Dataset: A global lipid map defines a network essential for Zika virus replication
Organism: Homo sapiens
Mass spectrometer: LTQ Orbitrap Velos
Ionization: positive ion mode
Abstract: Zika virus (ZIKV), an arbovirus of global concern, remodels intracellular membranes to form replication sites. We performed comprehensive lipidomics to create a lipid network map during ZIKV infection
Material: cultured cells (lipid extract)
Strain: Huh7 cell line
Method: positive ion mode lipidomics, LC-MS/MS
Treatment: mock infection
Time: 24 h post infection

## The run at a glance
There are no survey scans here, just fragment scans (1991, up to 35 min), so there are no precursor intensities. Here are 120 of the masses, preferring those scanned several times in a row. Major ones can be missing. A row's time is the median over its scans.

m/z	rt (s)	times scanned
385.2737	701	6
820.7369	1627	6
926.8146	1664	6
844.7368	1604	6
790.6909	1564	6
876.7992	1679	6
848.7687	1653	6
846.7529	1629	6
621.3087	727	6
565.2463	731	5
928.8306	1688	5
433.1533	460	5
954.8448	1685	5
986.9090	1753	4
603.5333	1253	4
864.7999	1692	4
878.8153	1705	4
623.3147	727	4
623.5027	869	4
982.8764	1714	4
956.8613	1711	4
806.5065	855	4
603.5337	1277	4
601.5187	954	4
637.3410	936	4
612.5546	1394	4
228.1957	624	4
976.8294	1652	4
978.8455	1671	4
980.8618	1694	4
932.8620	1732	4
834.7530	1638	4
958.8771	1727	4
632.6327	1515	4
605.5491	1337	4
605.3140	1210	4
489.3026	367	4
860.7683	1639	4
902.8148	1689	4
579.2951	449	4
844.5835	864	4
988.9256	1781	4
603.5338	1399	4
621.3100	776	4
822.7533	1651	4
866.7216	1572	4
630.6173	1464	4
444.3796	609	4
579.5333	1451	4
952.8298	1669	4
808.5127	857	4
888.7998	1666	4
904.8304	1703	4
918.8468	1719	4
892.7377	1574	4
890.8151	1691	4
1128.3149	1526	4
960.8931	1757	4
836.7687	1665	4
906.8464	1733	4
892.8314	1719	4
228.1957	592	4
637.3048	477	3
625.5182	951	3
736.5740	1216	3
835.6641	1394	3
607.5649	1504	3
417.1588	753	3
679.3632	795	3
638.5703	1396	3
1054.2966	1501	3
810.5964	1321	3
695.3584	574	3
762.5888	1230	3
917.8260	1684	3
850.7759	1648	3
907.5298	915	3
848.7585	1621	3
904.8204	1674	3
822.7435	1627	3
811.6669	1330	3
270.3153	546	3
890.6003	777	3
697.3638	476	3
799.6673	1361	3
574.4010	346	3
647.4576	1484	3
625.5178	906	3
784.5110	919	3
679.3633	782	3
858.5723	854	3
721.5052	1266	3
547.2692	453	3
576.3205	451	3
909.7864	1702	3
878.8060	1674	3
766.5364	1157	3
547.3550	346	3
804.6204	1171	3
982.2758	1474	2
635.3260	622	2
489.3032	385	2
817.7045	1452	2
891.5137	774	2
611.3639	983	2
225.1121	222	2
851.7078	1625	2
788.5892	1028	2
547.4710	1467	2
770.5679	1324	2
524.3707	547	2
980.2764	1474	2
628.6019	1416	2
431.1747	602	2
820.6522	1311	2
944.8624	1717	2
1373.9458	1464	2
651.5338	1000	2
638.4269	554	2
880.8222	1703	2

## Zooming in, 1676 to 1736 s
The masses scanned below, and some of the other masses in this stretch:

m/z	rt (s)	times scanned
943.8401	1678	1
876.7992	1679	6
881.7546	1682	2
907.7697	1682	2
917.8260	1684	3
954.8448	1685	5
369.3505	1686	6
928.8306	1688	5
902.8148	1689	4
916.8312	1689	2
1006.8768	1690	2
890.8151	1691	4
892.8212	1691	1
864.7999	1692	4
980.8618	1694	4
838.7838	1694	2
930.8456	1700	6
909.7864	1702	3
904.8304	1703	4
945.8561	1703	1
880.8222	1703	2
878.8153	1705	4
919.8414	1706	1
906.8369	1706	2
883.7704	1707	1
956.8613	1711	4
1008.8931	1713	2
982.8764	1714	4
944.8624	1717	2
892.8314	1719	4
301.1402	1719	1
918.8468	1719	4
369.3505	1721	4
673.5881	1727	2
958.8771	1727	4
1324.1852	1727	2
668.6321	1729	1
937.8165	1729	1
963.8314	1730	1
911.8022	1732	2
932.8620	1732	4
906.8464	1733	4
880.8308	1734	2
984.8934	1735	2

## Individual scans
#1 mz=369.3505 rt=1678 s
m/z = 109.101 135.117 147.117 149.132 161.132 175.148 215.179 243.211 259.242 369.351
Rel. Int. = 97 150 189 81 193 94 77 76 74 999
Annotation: The ion is C27H45+. Class: Steroids and steroid derivatives.
Peaks: m/z 109.101 C8H13+; m/z 135.117 C10H15+; m/z 147.117 C11H15+; m/z 149.132 C11H17+; m/z 161.132 C12H17+; m/z 175.148 C13H19+ loss of C14H26; m/z 215.179 C16H23+ loss of C11H22; m/z 243.211 C18H27+ loss of C9H18; m/z 259.242 C19H31+ loss of C8H14; m/z 369.351 C27H45+ (precursor)

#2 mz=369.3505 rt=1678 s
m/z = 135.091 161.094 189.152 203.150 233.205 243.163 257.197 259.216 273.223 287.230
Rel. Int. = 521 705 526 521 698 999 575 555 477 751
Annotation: The ion is C27H45+. This scan alone may not settle the call. Some main peaks are unassigned, so the spectrum may be mixed.

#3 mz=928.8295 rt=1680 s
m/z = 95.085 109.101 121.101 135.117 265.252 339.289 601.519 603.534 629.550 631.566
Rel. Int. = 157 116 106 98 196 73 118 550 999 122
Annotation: [M+NH4]+ of TG 56:4, C59H106O6 (rule-based lipid annotation).
Peaks: m/z 95.085 C7H11+; m/z 109.101 C8H13+; m/z 121.101 C9H13+; m/z 135.117 C10H15+; m/z 265.252 C18H33O+; m/z 339.289 C21H39O3+; m/z 601.519 C39H69O4+; m/z 603.534 C39H71O4+; m/z 629.550 C41H73O4+; m/z 631.566 C41H75O4+

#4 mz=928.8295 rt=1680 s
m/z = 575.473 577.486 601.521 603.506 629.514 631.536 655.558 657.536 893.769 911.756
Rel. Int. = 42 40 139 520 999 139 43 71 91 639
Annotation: The ion is C59H110NO6+. This scan alone may not settle the call. Some main peaks are unassigned, so the spectrum may be mixed.

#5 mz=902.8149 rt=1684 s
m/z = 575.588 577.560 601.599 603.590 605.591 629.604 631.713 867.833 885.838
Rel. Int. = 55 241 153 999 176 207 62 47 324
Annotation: The ion is C57H108NO6+.

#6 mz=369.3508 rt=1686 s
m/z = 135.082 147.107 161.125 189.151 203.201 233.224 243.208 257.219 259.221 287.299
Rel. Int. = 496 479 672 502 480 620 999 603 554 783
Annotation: Best ion formula, uncertain: C27H45+. This scan alone may not settle the call. Some main peaks are unassigned, so the spectrum may be mixed.

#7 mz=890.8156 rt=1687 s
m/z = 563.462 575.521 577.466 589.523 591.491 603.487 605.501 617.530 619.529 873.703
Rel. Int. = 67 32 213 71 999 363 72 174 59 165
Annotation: The ion is C56H108NO6+. This scan alone may not settle the call.

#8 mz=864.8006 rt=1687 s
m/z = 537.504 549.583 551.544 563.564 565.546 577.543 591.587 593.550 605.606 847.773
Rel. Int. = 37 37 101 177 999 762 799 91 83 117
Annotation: The ion is C54H106NO6+. This scan alone may not settle the call.

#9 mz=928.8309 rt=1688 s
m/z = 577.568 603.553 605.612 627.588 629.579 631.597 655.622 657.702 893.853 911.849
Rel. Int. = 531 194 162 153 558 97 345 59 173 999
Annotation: Best ion formula, uncertain: C59H110NO6+.

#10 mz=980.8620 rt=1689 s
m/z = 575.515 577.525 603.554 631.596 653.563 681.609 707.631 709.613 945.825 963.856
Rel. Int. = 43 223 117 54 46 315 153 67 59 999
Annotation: The ion is C63H114NO6+.

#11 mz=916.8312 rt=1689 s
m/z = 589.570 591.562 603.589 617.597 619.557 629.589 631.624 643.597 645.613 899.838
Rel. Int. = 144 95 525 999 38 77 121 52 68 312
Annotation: Best ion formula, uncertain: C58H110NO6+.

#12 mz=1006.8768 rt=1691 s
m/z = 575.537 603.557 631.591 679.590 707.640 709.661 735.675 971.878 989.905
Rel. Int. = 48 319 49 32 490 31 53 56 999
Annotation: Best ion formula, uncertain: C65H116NO6+. This scan alone may not settle the call. Some main peaks are unassigned, so the spectrum may be mixed.

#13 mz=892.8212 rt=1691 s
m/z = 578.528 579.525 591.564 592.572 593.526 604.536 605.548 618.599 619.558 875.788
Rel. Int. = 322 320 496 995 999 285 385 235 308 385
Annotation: Best ion formula, uncertain: C56H108NO6+. What was isolated is the M+2 isotope of that ion.

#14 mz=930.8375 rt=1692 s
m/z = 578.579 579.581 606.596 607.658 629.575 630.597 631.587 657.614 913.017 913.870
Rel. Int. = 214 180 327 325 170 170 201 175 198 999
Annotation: The ion is C59H110NO6+. What was isolated is the M+2 isotope of that ion.

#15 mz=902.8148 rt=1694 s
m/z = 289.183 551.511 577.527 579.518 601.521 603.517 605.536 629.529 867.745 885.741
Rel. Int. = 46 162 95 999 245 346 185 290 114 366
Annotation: The ion is C57H108NO6+.

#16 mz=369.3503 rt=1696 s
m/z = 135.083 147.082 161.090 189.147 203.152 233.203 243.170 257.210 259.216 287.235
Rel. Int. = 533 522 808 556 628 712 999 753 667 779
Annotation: The ion is C27H45+. This scan alone may not settle the call. Some main peaks are unassigned, so the spectrum may be mixed.

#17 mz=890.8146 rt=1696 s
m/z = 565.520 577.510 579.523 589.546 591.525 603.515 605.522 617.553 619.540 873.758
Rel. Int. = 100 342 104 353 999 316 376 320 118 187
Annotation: The ion is C56H108NO6+.

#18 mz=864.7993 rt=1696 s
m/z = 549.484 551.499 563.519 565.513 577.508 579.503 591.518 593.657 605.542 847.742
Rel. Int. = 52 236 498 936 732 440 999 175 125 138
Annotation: The ion is C54H106NO6+.

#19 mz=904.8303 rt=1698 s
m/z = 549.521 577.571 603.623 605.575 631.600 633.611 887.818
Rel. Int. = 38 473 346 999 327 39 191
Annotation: Best ion formula, uncertain: C57H110NO6+. Class: Glycerolipids. This scan alone may not settle the call.
Peaks: m/z 631.600 C42H79O3+

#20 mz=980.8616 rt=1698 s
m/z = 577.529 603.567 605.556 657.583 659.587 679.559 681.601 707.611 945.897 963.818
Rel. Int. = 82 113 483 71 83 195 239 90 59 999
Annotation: The ion is C63H114NO6+.

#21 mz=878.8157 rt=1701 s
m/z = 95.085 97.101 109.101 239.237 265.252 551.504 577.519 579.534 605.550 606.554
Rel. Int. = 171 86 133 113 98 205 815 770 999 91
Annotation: triacylglycerol; TG 52:1; C55H104O6; [M+NH4]+. Only the total of carbons and double bonds is known.
Peaks: m/z 95.085 C7H11+; m/z 97.101 C7H13+; m/z 109.101 C8H13+; m/z 239.237 C16H31O+; m/z 265.252 C18H33O+; m/z 551.504 C35H67O4+; m/z 577.519 C37H69O4+; m/z 579.534 C37H71O4+; m/z 605.550 C39H73O4+

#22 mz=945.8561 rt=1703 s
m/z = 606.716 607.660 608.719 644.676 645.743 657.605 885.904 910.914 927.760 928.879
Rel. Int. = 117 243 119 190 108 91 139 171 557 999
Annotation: The ion is C59H113N2O6+. This ion alone may not settle the call. Some main peaks are unassigned, so the spectrum may be mixed.

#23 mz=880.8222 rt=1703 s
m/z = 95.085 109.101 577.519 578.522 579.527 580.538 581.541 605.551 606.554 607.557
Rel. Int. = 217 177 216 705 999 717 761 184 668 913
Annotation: The ion is C55H108NO6+. What was isolated is the M+2 isotope of that ion.

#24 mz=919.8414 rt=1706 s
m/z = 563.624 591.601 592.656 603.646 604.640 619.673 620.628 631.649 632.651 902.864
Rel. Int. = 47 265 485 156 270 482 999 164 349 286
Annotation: Best ion formula, uncertain: C57H111N2O6+. This ion alone may not settle the call.

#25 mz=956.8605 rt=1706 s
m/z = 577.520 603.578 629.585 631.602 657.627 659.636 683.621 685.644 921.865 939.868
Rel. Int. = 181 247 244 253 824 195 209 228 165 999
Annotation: Best ion formula, uncertain: C61H114NO6+.

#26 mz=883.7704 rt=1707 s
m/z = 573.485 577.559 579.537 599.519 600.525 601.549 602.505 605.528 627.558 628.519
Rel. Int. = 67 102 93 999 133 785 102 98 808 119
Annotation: Elutes with scan 21, and together they fit one molecule, C55H104O6, as [M+NH4]+ there and [M+Na]+ here. That would make the ion C55H104NaO6+.

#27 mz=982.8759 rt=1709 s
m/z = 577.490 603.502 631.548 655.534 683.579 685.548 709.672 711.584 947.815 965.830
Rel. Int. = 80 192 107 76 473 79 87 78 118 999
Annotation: Best ion formula, uncertain: C63H116NO6+. Some main peaks are unassigned, so the spectrum may be mixed.

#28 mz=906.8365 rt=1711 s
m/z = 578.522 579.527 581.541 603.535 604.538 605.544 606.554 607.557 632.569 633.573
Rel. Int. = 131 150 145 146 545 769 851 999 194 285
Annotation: Best ion formula, uncertain: C57H110NO6+. What was isolated is the M+2 isotope of that ion.

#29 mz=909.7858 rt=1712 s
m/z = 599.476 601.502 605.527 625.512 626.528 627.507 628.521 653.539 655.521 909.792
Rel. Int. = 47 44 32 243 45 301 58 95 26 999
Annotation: Best ion formula, uncertain: C57H106NaO6+.

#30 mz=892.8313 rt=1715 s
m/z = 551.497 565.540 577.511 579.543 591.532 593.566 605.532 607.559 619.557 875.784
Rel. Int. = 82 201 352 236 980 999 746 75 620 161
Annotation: The ion is C56H110NO6+.

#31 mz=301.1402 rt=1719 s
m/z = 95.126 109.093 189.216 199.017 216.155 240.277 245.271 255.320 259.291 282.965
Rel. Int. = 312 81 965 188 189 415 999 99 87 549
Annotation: Best ion formula, uncertain: C16H22NaO4+. This scan alone may not settle the call.

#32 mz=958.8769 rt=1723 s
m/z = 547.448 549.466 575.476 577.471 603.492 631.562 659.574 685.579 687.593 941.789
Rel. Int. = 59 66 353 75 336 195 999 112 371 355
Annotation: The ion is C61H116NO6+. Some main peaks are unassigned, so the spectrum may be mixed.

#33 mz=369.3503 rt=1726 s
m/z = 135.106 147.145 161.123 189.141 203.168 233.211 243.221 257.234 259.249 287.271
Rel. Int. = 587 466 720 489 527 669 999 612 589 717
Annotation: Best ion formula, uncertain: C27H45+. This scan alone may not settle the call. Some main peaks are unassigned, so the spectrum may be mixed.

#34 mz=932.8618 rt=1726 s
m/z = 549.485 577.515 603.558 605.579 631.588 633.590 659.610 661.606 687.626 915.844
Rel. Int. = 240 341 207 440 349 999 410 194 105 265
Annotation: The ion is C59H114NO6+.

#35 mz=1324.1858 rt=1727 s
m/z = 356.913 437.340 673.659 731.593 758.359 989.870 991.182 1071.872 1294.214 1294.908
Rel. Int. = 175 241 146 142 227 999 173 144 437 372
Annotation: Best ion formula, uncertain: C90H156NaO4+. This ion alone may not settle the call.

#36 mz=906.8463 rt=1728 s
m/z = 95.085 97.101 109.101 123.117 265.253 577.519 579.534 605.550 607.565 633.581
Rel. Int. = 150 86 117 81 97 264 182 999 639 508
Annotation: Lipid: TG 54:1 (C57H108O6, [M+NH4]+).
Peaks: m/z 95.085 C7H11+; m/z 97.101 C7H13+; m/z 109.101 C8H13+; m/z 123.117 C9H15+; m/z 265.253 C18H33O+; m/z 577.519 C37H69O4+; m/z 579.534 C37H71O4+; m/z 605.550 C39H73O4+; m/z 607.565 C39H75O4+; m/z 633.581 C41H77O4+

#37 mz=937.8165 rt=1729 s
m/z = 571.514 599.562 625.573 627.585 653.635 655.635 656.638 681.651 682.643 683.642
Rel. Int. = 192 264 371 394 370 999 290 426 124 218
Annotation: Best ion formula, uncertain: C61H109O6+. This ion alone may not settle the call.

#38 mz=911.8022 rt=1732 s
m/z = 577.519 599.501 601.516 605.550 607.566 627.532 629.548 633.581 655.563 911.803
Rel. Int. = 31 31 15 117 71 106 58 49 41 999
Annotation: Comes out with scan 36, and the two masses fit one molecule, C57H108O6, as [M+NH4]+ there and [M+Na]+ here. That would make the ion C57H108NaO6+.
Peaks: m/z 577.519 C37H69O4+; m/z 599.501 C37H68NaO4+; m/z 601.516 C37H70NaO4+; m/z 605.550 C39H73O4+; m/z 607.566 C39H75O4+; m/z 627.532 C39H72NaO4+; m/z 633.581 C41H77O4+; m/z 655.563 C41H76NaO4+; m/z 911.803 C57H108NaO6+ (precursor)

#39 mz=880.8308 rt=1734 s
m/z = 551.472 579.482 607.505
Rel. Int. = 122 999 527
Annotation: Best ion formula, uncertain: C55H110NO6+. This scan alone may not settle the call. Some main peaks are unassigned, so the spectrum may be mixed.

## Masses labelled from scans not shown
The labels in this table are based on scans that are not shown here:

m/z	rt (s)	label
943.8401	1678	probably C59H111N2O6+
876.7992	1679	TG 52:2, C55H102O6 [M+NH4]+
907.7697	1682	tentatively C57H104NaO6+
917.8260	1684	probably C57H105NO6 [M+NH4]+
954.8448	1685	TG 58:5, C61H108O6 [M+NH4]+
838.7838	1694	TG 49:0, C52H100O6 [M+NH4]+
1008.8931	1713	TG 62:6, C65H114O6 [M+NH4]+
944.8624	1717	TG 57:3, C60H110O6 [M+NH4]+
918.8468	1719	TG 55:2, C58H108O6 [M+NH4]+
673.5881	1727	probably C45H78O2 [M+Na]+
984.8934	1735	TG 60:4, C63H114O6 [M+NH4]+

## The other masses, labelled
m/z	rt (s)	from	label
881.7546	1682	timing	probably [M+Na]+ of the molecule that gives 876.7992 (TG 52:2)
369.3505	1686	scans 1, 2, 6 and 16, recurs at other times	C27H45+ (perhaps background, or a peak's tail)
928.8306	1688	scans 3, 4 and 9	TG 56:4, C59H106O6 [M+NH4]+
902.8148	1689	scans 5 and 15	probably C57H108NO6+
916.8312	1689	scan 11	tentatively C58H110NO6+
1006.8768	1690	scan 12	tentatively C65H116NO6+ (the spectrum may be mixed)
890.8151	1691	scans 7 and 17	probably C56H108NO6+
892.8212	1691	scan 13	perhaps an isotope peak of C56H108NO6+
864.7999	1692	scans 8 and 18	probably C54H106NO6+
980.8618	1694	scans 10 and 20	probably C63H114NO6+
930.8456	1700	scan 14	perhaps an isotope peak of C59H110NO6+
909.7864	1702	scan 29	tentatively C57H106NaO6+
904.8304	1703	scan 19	tentatively C57H110NO6+
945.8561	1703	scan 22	probably C59H113N2O6+ (the spectrum may be mixed)
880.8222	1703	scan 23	perhaps an isotope peak of C55H108NO6+
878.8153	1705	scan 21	TG 52:1, C55H104O6 [M+NH4]+
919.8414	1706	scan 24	tentatively C57H111N2O6+
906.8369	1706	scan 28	perhaps an isotope peak of C57H110NO6+
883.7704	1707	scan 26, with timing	probably [M+Na]+ of the molecule that gives 878.8153 (TG 52:1)
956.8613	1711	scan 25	tentatively C61H114NO6+
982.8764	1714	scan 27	tentatively C63H116NO6+ (the spectrum may be mixed)
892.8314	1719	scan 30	probably C56H110NO6+
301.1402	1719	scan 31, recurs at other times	tentatively C16H22NaO4+ (perhaps background, or a peak's tail)
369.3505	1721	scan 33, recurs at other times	tentatively C27H45+ (the spectrum may be mixed) (perhaps background, or a peak's tail)
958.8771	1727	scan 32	probably C61H116NO6+ (the spectrum may be mixed)
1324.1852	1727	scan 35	tentatively C90H156NaO4+
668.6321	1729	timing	probably [M+NH4]+ of the molecule that gives 673.5881 (C45H78O2)
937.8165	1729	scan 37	tentatively C61H109O6+
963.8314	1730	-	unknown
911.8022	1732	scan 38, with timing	probably [M+Na]+ of the molecule that gives 906.8464 (TG 54:1)
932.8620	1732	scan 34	probably C59H114NO6+
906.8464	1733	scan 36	TG 54:1, C57H108O6 [M+NH4]+
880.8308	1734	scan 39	tentatively C55H110NO6+ (the spectrum may be mixed)

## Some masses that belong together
- At 1679 s, 2 masses probably come from one molecule, TG 52:2 (C55H102O6): 876.7992 [M+NH4]+ and 881.7546 [M+Na]+.
- At 1705 s, 2 masses probably come from one molecule, TG 52:1 (C55H104O6): 878.8153 [M+NH4]+ and 883.7704 [M+Na]+.
- At 1727 s, 2 masses probably come from one molecule, C45H78O2: 673.5881 [M+Na]+ and 668.6321 [M+NH4]+.
- At 1733 s, 2 masses probably come from one molecule, TG 54:1 (C57H108O6): 906.8464 [M+NH4]+ and 911.8022 [M+Na]+.